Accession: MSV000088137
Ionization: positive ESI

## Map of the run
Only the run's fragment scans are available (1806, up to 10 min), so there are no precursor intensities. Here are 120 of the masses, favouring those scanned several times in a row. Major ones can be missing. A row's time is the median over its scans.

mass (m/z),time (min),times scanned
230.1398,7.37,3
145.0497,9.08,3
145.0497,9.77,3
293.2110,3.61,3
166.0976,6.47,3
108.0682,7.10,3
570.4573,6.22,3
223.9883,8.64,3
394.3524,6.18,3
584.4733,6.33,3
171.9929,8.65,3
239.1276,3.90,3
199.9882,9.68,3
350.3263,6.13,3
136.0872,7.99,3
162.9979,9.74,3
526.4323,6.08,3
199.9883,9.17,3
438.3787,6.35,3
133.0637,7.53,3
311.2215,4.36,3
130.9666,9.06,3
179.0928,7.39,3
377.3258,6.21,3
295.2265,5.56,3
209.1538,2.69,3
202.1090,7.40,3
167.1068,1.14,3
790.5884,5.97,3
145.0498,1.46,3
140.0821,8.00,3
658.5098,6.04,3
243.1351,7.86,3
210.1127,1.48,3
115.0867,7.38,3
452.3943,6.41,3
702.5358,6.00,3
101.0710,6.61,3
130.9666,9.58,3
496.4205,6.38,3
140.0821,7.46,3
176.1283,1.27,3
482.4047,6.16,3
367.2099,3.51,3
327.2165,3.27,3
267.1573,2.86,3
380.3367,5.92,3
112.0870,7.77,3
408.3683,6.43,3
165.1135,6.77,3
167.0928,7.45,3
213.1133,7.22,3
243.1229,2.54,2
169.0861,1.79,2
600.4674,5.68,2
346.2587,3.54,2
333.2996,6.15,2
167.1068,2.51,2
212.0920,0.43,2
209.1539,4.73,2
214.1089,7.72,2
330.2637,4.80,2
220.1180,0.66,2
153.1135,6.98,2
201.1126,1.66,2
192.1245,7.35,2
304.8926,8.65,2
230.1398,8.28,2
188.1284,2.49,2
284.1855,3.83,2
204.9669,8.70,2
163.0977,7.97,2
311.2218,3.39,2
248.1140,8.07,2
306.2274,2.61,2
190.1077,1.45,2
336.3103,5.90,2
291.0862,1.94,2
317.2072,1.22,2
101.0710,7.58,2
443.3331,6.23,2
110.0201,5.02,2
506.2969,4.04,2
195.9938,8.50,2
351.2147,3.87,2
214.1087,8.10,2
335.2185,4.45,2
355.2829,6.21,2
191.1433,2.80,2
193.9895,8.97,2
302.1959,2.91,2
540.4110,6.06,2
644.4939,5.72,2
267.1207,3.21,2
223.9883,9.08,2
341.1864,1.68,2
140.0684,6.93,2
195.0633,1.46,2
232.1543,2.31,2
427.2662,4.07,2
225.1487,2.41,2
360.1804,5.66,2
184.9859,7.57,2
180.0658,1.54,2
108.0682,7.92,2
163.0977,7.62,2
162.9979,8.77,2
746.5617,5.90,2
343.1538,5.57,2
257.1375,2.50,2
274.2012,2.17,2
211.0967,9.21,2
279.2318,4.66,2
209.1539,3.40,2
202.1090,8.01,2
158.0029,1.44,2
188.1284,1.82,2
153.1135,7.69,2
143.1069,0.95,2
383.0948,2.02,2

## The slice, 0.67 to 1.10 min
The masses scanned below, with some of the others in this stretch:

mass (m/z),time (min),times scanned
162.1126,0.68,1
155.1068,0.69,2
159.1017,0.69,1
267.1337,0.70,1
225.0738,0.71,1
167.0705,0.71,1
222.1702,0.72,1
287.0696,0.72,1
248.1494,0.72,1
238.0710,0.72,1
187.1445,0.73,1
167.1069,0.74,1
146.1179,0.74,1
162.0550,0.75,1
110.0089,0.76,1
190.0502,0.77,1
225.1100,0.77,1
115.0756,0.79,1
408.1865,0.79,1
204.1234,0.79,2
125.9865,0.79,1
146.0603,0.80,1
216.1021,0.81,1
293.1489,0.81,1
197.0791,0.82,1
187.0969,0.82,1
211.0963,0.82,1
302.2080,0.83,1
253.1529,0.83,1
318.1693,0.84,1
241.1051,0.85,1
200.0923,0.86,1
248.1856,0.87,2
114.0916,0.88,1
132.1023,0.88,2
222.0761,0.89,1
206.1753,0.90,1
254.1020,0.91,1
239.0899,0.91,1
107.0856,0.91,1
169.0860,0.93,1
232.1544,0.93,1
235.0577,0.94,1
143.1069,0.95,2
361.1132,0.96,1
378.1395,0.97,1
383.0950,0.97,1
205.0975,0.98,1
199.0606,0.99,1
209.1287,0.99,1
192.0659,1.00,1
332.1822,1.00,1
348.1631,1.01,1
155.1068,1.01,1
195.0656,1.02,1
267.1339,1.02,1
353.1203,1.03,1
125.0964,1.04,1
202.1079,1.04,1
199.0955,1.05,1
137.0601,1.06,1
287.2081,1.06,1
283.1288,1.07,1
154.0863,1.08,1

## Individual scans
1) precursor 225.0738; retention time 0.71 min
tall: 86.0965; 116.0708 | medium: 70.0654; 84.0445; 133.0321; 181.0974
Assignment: Fragments with one fitting formula: 116.0708 C5H10NO2+, 84.0445 C4H6NO+, 70.0654 C4H8N+.

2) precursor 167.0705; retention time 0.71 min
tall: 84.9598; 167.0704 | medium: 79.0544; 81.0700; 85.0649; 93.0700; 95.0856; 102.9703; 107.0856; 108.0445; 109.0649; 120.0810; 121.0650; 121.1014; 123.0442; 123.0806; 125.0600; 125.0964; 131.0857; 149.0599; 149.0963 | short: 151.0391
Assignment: Precursor loses CO2 to 123.0806. Fragments with one fitting formula: 125.0600 C7H9O2+, 123.0806 C8H11O+, 123.0442 C7H7O2+, 121.0650 C8H9O+, 109.0649 C7H9O+, 108.0445 C6H6NO+, 107.0856 C8H11+, 95.0856 C7H11+, 93.0700 C7H9+, 85.0649 C5H9O+, 81.0700 C6H9+, 79.0544 C6H7+.

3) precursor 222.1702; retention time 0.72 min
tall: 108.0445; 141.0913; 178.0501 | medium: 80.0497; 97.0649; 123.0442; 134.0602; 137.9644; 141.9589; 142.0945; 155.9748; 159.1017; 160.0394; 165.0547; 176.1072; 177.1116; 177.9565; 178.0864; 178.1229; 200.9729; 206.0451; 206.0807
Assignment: Likely formula C10H20O4 ([M+NH4]+, ion C10H24NO4+).

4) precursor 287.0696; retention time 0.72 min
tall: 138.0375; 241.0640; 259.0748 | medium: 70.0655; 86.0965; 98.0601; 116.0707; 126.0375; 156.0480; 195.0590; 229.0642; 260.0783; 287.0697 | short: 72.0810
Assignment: Likely formula C11H14N2O5S ([M+H]+, ion C11H15N2O5S+). Confidence 0.74.
Peaks:
- m/z 287.0697 precursor
- m/z 259.0748 C10H15N2O4S+
- m/z 241.0640 C10H13N2O3S+
- m/z 229.0642 C9H13N2O3S+
- m/z 195.0590 C9H11N2OS+
- m/z 156.0480 C7H10NOS+
- m/z 138.0375 C7H8NS+
- m/z 126.0375 C6H8NS+
- m/z 116.0707 C5H10NO2+
- m/z 98.0601 C5H8NO+
- m/z 86.0965 C5H12N+
- m/z 72.0810 C4H10N+
- m/z 70.0655 C4H8N+

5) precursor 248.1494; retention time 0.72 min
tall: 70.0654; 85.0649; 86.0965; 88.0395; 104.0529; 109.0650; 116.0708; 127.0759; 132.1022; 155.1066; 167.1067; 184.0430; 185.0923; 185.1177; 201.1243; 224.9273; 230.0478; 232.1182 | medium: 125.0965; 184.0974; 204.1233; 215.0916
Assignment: Best ion formula, uncertain: C11H22NO5+. Confidence 0.81.
Peaks:
- m/z 232.1182 C10H18NO5+
- m/z 204.1233 C9H18NO4+
- m/z 185.1177 C10H17O3+
- m/z 184.0974 C9H14NO3+
- m/z 167.1067 C10H15O2+
- m/z 155.1066 C9H15O2+
- m/z 127.0759 C7H11O2+
- m/z 125.0965 C8H13O+
- m/z 109.0650 C7H9O+
- m/z 85.0649 C5H9O+

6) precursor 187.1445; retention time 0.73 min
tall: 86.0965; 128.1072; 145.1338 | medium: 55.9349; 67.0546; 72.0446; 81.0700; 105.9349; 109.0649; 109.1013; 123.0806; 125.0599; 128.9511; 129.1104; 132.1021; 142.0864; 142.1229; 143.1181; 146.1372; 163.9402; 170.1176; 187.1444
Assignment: Composition C9H19N2O2+; not identified further. Confidence 1.00. Class: Carboxylic acids and derivatives.
Peaks:
- m/z 187.1444 precursor
- m/z 170.1176 C9H16NO2+
- m/z 145.1338 C7H17N2O+
- m/z 143.1181 C7H15N2O+
- m/z 142.1229 C8H16NO+
- m/z 142.0864 C7H12NO2+
- m/z 132.1021 C6H14NO2+
- m/z 128.1072 C7H14NO+
- m/z 123.0806 C8H11O+
- m/z 109.1013 C8H13+
- m/z 109.0649 C7H9O+
- m/z 86.0965 C5H12N+
- m/z 81.0700 C6H9+
- m/z 72.0446 C3H6NO+
- m/z 67.0546 C5H7+

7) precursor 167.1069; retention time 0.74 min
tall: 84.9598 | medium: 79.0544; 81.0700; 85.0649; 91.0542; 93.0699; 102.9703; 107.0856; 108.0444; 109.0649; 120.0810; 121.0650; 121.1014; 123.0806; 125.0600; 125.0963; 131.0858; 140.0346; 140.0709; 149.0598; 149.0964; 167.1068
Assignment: Precursor loses C2H6O to 121.0650, C2H4O2 to 107.0856. Fragments with one fitting formula: 149.0964 C10H13O+, 125.0963 C8H13O+, 125.0600 C7H9O2+, 123.0806 C8H11O+, 121.1014 C9H13+, 121.0650 C8H9O+, 120.0810 C8H10N+, 109.0649 C7H9O+, 108.0444 C6H6NO+, 107.0856 C8H11+, 93.0699 C7H9+, 91.0542 C7H7+, 85.0649 C5H9O+, 81.0700 C6H9+, 79.0544 C6H7+.

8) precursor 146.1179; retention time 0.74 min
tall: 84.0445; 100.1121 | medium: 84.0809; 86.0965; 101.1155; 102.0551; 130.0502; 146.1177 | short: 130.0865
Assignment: Level 3: related to the [M+H]+ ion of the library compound, CC(O)CNC(C)C(=O)O, with +CH2 -O (-1.9793 Da). (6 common, 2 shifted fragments) Likely C7H15NO2, observed as [M+H]+. Treat the relationship as a lead only.
Peaks:
- m/z 146.1177 precursor
- m/z 130.0865 C6H12NO2+
- m/z 102.0551 C4H8NO2+
- m/z 100.1121 C6H14N+
- m/z 86.0965 C5H12N+
- m/z 84.0809 C5H10N+
- m/z 84.0445 C4H6NO+

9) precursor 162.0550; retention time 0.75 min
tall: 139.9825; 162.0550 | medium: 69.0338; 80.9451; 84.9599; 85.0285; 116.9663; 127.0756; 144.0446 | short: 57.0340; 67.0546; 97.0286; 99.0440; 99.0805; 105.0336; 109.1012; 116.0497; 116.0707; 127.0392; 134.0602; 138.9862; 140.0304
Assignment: Best ion formula, uncertain: C9H8NO2+.

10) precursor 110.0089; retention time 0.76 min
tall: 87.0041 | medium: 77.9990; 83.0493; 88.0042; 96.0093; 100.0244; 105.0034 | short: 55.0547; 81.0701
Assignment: Reads as magnesium adduct ion (MgC3H4NO2+). Confidence 0.94.

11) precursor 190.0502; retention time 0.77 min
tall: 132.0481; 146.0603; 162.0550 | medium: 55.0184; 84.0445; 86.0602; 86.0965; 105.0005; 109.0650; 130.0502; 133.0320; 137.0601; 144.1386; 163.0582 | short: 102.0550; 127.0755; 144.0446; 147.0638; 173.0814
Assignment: [M+H]+ of C10H7NO3; best candidate, uncertain: Kynurenic acid, O=C(O)c1cc(=O)c2ccccc2[nH]1. Confidence 0.54. Class: Quinolines and derivatives.
Peaks:
- m/z 162.0550 C9H8NO2+
- m/z 146.0603 C9H8NO+
- m/z 144.0446 C9H6NO+
- m/z 55.0184 C3H3O+
Ranked candidates for C10H7NO3 [M+H]+:
- 54% Kynurenic acid, O=C(O)c1cc(=O)c2ccccc2[nH]1
- 5% 8-hydroxy-2-quinolinecarboxylic acid, O=C(O)c1ccc2cccc(O)c2n1
- 41% none of these

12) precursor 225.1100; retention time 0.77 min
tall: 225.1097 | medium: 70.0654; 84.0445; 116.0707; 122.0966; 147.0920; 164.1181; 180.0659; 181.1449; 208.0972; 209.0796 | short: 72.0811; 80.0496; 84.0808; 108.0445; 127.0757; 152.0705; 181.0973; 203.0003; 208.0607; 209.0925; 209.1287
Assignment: Fragments with one fitting formula: 164.1181 C9H14N3+, 152.0705 C8H10NO2+, 147.0920 C9H11N2+, 127.0757 C7H11O2+, 122.0966 C8H12N+, 116.0707 C5H10NO2+, 84.0808 C5H10N+, 80.0496 C5H6N+, 72.0811 C4H10N+, 70.0654 C4H8N+. Formula candidates: C8H13N6O2+, score 0.32.

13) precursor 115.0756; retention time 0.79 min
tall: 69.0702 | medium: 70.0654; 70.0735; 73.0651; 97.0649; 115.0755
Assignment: Likely formula C6H10O2 ([M+H]+, ion C6H11O2+). Confidence 0.99. Class: Lactones.
Peaks:
- m/z 115.0755 precursor
- m/z 97.0649 C6H9O+
- m/z 73.0651 C4H9O+
- m/z 69.0702 C5H9+
Ranked candidates for C6H10O2 [M+H]+:
- 31% Caprolactone, O=C1CCCCCO1
- 5% 5-Hexanolide, CC1CCCC(=O)O1
- 4% Gamma-Caprolactone, CCC1CCC(=O)O1
- 60% none of these

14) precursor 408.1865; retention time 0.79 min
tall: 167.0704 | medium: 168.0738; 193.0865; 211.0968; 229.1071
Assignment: Tentatively COc1cc(CC(O)CO)cc(OC)c1OC1OC(CO)C(O)C(O)C1O or a related isomer (C17H26O10, [M+NH4]+). Confidence 0.53.
Peaks:
- m/z 229.1071 C11H17O5+
- m/z 211.0968 C11H15O4+
- m/z 193.0865 C11H13O3+
- m/z 167.0704 C9H11O3+

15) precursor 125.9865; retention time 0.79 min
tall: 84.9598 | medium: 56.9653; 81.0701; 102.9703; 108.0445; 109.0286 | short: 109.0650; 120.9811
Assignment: Reads as calcium adduct ion (CaC3H4NO2+). Confidence 0.65.

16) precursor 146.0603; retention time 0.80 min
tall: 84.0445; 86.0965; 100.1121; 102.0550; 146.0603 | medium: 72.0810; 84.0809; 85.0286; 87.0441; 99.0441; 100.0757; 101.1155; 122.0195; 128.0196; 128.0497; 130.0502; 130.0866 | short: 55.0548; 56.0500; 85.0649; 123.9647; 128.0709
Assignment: Best ion formula, uncertain: C9H8NO+. A better scan would help confirm this. Some main peaks are unassigned, so the spectrum may be mixed.

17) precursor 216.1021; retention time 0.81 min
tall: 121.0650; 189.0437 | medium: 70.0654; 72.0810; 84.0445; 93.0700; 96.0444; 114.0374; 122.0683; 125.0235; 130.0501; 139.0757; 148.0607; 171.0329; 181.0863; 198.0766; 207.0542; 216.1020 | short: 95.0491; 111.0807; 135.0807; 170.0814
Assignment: Best ion formula, uncertain: C13H14NO2+. Confidence 0.62.
Peaks:
- m/z 216.1020 precursor
- m/z 139.0757 C8H11O2+
- m/z 135.0807 C9H11O+
- m/z 121.0650 C8H9O+
- m/z 111.0807 C7H11O+
- m/z 96.0444 C5H6NO+
- m/z 95.0491 C6H7O+
- m/z 93.0700 C7H9+
- m/z 84.0445 C4H6NO+
- m/z 70.0654 C4H8N+

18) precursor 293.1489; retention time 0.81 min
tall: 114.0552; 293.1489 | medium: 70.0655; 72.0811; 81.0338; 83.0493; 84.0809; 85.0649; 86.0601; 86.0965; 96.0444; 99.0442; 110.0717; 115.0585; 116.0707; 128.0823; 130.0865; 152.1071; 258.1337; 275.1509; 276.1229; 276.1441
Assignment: Likely formula C15H20N2O4 ([M+H]+, ion C15H21N2O4+). A better scan would help confirm this. Confidence 0.76.
Peaks:
- m/z 293.1489 precursor
- m/z 276.1229 C15H18NO4+
- m/z 152.1071 C9H14NO+
- m/z 130.0865 C6H12NO2+
- m/z 116.0707 C5H10NO2+
- m/z 114.0552 C5H8NO2+
- m/z 99.0442 C5H7O2+
- m/z 96.0444 C5H6NO+
- m/z 86.0965 C5H12N+
- m/z 86.0601 C4H8NO+
- m/z 85.0649 C5H9O+
- m/z 84.0809 C5H10N+
- m/z 83.0493 C5H7O+
- m/z 81.0338 C5H5O+
- m/z 72.0811 C4H10N+
- m/z 70.0655 C4H8N+

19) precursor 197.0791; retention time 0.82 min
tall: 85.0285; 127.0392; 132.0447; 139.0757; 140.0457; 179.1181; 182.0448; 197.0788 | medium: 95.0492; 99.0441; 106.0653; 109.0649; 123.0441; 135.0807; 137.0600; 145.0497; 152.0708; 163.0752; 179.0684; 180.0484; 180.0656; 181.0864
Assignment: Precursor loses H2O to 179.0684. Fragments with one fitting formula: 152.0708 C8H10NO2+, 145.0497 C6H9O4+, 140.0457 C5H6N3O2+, 135.0807 C9H11O+, 127.0392 C6H7O3+, 123.0441 C7H7O2+, 109.0649 C7H9O+, 106.0653 C7H8N+, 99.0441 C5H7O2+, 95.0492 C6H7O+, 85.0285 C4H5O2+.

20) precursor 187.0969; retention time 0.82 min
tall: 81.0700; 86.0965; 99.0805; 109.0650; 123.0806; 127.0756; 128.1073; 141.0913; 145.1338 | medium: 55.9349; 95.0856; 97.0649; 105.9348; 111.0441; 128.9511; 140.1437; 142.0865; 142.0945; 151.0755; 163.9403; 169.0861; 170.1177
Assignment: Precursor loses H2O to 169.0861, CH2O2 to 141.0913, C2H4O2 to 127.0756, CH2O2 + H2O to 123.0806. Fragments with one fitting formula: 142.0865 C7H12NO2+, 141.0913 C8H13O2+, 127.0756 C7H11O2+, 123.0806 C8H11O+, 111.0441 C6H7O2+, 109.0650 C7H9O+, 99.0805 C6H11O+, 97.0649 C6H9O+, 95.0856 C7H11+, 81.0700 C6H9+.

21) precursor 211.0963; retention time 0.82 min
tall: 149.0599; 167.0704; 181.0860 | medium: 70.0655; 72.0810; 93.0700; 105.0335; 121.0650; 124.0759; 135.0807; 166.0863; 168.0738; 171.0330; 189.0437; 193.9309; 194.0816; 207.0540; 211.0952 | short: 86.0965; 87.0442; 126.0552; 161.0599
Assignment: Best ion formula, uncertain: C11H15O4+. Possibly formed in the source. Confidence 0.78.
Peaks:
- m/z 211.0952 precursor
- m/z 181.0860 C10H13O3+
- m/z 167.0704 C9H11O3+
- m/z 161.0599 C10H9O2+
- m/z 149.0599 C9H9O2+
- m/z 135.0807 C9H11O+
- m/z 121.0650 C8H9O+
- m/z 105.0335 C7H5O+
- m/z 93.0700 C7H9+
- m/z 87.0442 C4H7O2+

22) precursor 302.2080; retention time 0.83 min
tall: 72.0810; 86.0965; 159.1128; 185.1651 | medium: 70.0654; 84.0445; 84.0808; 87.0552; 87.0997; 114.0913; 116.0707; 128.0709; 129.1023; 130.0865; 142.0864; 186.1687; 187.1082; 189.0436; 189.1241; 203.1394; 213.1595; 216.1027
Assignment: Tentatively Val-Ala-Ile, CCC(C)C(NC(=O)C(C)NC(=O)C(N)C(C)C)C(=O)O or a related isomer (C14H27N3O4, [M+H]+). Confidence 0.50. Class: Polypeptides.
Peaks:
- m/z 213.1595 C11H21N2O2+
- m/z 203.1394 C9H19N2O3+
- m/z 189.1241 C8H17N2O3+
- m/z 187.1082 C8H15N2O3+
- m/z 185.1651 C10H21N2O+
- m/z 159.1128 C7H15N2O2+
- m/z 142.0864 C7H12NO2+
- m/z 130.0865 C6H12NO2+
- m/z 129.1023 C6H13N2O+
- m/z 128.0709 C6H10NO2+
- m/z 116.0707 C5H10NO2+
- m/z 114.0913 C6H12NO+
- m/z 87.0552 C3H7N2O+
- m/z 86.0965 C5H12N+
- m/z 84.0808 C5H10N+
- m/z 84.0445 C4H6NO+
- m/z 72.0810 C4H10N+
- m/z 70.0654 C4H8N+

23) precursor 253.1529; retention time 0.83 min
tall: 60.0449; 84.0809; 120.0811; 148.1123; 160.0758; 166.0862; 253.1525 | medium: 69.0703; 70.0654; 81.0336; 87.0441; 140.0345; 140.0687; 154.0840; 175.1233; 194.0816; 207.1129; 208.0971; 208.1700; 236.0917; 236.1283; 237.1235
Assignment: Likely formula C11H22N2O3 ([M+Na]+, ion C11H22N2NaO3+). Confidence 0.76.
Peaks:
- m/z 253.1525 precursor
- m/z 175.1233 C11H15N2+
- m/z 166.0862 C9H12NO2+
- m/z 154.0840 C6H13NNaO2+
- m/z 148.1123 C10H14N+
- m/z 140.0687 C5H11NNaO2+
- m/z 120.0811 C8H10N+
- m/z 87.0441 C4H7O2+
- m/z 84.0809 C5H10N+
- m/z 81.0336 C5H5O+
- m/z 70.0654 C4H8N+
- m/z 69.0703 C5H9+
- m/z 60.0449 C2H6NO+

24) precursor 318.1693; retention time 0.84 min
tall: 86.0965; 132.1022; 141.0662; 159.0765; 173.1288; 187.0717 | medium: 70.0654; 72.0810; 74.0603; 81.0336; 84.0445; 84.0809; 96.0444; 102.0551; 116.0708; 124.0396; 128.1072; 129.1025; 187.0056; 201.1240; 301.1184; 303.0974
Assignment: Fragments with one fitting formula: 173.1288 C8H17N2O2+, 141.0662 C6H9N2O2+, 132.1022 C6H14NO2+, 129.1025 C6H13N2O+, 128.1072 C7H14NO+, 124.0396 C6H6NO2+, 116.0708 C5H10NO2+, 102.0551 C4H8NO2+, 96.0444 C5H6NO+, 86.0965 C5H12N+, 84.0809 C5H10N+, 84.0445 C4H6NO+, 81.0336 C5H5O+, 74.0603 C3H8NO+, 72.0810 C4H10N+, 70.0654 C4H8N+.

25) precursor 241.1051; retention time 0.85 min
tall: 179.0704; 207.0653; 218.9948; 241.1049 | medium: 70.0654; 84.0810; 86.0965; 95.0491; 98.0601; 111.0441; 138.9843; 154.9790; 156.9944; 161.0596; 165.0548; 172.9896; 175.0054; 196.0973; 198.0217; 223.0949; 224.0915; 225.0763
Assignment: Precursor loses H2O to 223.0949. Fragments with one fitting formula: 111.0441 C6H7O2+, 98.0601 C5H8NO+, 95.0491 C6H7O+, 86.0965 C5H12N+, 84.0810 C5H10N+, 70.0654 C4H8N+.

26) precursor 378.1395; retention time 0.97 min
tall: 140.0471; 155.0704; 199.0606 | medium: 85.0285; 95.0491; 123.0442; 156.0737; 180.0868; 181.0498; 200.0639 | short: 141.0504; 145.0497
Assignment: [M+NH4]+ of C15H20O10: Glucosyringic acid, COc1cc(C(=O)O)cc(OC)c1OC1OC(CO)C(O)C(O)C1O, or an isomer much like it. Confidence 0.94. Class: Tannins.
Peaks:
- m/z 199.0606 C9H11O5+
- m/z 181.0498 C9H9O4+
- m/z 180.0868 C6H14NO5+
- m/z 155.0704 C8H11O3+
- m/z 145.0497 C6H9O4+
- m/z 140.0471 C7H8O3+•
- m/z 123.0442 C7H7O2+
- m/z 95.0491 C6H7O+
- m/z 85.0285 C4H5O2+
Ranked candidates for C15H20O10 [M+NH4]+:
- 40% Glucosyringic acid, COc1cc(C(=O)O)cc(OC)c1OC1OC(CO)C(O)C(O)C1O
- 12% Benzoic acid + 1O, 2MeO, O-Hex, COc1cc(C(=O)OC2OC(CO)C(O)C(O)C2O)cc(OC)c1O
- 48% none of these

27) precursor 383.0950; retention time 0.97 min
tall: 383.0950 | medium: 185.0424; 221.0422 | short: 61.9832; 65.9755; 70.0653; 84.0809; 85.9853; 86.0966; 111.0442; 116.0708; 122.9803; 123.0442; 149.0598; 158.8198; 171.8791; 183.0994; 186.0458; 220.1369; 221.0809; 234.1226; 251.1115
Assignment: Elutes with scan 26, and together they fit one molecule, C15H20O10, as [M+NH4]+ there and [M+Na]+ here. That would make the ion C15H20NaO10+.
Peaks:
- m/z 383.0950 precursor
- m/z 221.0809 C12H13O4+
- m/z 221.0422 C9H10NaO5+
- m/z 185.0424 C6H10NaO5+
- m/z 183.0994 C8H16NaO3+
- m/z 149.0598 C9H9O2+
- m/z 123.0442 C7H7O2+
- m/z 111.0442 C6H7O2+
Ranked candidates for C15H20O10 [M+Na]+:
- 7% Benzoic acid + 1O, 2MeO, O-Hex, COc1cc(C(=O)OC2OC(CO)C(O)C(O)C2O)cc(OC)c1O
- 7% Glucosyringic acid, COc1cc(C(=O)O)cc(OC)c1OC1OC(CO)C(O)C(O)C1O
- 86% none of these

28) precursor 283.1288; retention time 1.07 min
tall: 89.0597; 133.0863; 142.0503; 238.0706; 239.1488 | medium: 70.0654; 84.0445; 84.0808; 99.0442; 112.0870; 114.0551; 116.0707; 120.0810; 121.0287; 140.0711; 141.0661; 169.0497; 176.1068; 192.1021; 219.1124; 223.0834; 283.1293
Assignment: Best ion formula, uncertain: C13H19N2O5+. Confidence 0.80.
Peaks:
- m/z 283.1293 precursor
- m/z 238.0706 C11H12NO5+
- m/z 219.1124 C12H15N2O2+
- m/z 192.1021 C11H14NO2+
- m/z 176.1068 C11H14NO+
- m/z 169.0497 C8H9O4+
- m/z 142.0503 C6H8NO3+
- m/z 141.0661 C6H9N2O2+
- m/z 140.0711 C7H10NO2+
- m/z 133.0863 C6H13O3+
- m/z 121.0287 C7H5O2+
- m/z 120.0810 C8H10N+
- m/z 116.0707 C5H10NO2+
- m/z 114.0551 C5H8NO2+
- m/z 99.0442 C5H7O2+
- m/z 89.0597 C4H9O2+
- m/z 84.0808 C5H10N+
- m/z 84.0445 C4H6NO+
- m/z 70.0654 C4H8N+

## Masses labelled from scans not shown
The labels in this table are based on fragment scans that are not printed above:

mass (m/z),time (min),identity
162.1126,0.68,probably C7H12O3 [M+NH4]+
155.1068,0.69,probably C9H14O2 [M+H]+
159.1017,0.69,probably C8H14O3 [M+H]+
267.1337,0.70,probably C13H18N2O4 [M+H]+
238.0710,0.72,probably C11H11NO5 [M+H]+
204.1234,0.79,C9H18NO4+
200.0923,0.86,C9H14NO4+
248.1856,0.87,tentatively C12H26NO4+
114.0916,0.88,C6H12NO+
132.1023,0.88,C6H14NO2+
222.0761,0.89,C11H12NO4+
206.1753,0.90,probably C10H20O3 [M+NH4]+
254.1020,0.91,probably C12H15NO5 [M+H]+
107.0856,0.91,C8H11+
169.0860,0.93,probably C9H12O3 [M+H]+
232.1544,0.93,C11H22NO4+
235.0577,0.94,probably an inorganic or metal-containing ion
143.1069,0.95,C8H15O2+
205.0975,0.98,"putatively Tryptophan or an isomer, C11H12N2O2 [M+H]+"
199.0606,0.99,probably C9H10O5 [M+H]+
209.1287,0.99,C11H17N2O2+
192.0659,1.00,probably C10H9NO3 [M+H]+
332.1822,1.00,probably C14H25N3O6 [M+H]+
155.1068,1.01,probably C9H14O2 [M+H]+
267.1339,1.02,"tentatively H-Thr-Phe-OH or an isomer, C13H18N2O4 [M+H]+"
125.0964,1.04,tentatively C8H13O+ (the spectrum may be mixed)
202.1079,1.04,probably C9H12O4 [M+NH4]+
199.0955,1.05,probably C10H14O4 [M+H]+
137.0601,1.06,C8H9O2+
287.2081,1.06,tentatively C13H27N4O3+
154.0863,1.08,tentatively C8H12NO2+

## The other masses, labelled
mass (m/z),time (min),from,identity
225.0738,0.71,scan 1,unknown
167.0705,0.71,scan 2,unknown
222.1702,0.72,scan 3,probably C10H20O4 [M+NH4]+
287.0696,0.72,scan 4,probably C11H14N2O5S [M+H]+
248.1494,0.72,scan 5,tentatively C11H22NO5+
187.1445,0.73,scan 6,C9H19N2O2+
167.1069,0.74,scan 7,unknown
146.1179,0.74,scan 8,probably C7H15NO2 [M+H]+
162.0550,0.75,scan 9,tentatively C9H8NO2+
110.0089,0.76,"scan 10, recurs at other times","probably a magnesium adduct ion (perhaps background, or a peak's tail)"
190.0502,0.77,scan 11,"tentatively Kynurenic acid, C10H7NO3 [M+H]+"
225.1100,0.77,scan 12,unknown
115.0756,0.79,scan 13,probably C6H10O2 [M+H]+
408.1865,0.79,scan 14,"tentatively COc1cc(CC(O)CO)cc(OC)c1OC1OC(CO)C(O)C(O)C1O or an isomer, C17H26O10 [M+NH4]+"
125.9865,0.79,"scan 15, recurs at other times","probably a calcium adduct ion (perhaps background, or a peak's tail)"
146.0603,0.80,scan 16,tentatively C9H8NO+ (the spectrum may be mixed)
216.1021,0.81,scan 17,tentatively C13H14NO2+
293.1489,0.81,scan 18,probably C15H20N2O4 [M+H]+
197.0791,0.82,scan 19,unknown
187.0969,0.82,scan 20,unknown
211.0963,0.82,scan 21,tentatively C11H15O4+
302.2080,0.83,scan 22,"tentatively Val-Ala-Ile or an isomer, C14H27N3O4 [M+H]+"
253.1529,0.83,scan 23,probably C11H22N2O3 [M+Na]+
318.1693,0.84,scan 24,unknown
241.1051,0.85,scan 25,unknown
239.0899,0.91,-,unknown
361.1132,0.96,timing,probably [M+H]+ of the molecule that gives 378.1395 (Glucosyringic acid or an isomer)
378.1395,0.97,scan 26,"Glucosyringic acid or an isomer, C15H20O10 [M+NH4]+"
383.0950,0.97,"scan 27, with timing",probably [M+Na]+ of the molecule that gives 378.1395 (Glucosyringic acid or an isomer)
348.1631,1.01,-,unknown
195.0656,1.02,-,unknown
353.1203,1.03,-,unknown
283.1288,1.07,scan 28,tentatively C13H19N2O5+

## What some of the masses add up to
- At 0.97 min, 3 masses probably come from one molecule, Glucosyringic acid or an isomer (C15H20O10): 378.1395 [M+NH4]+, 361.1132 [M+H]+ and 383.0950 [M+Na]+.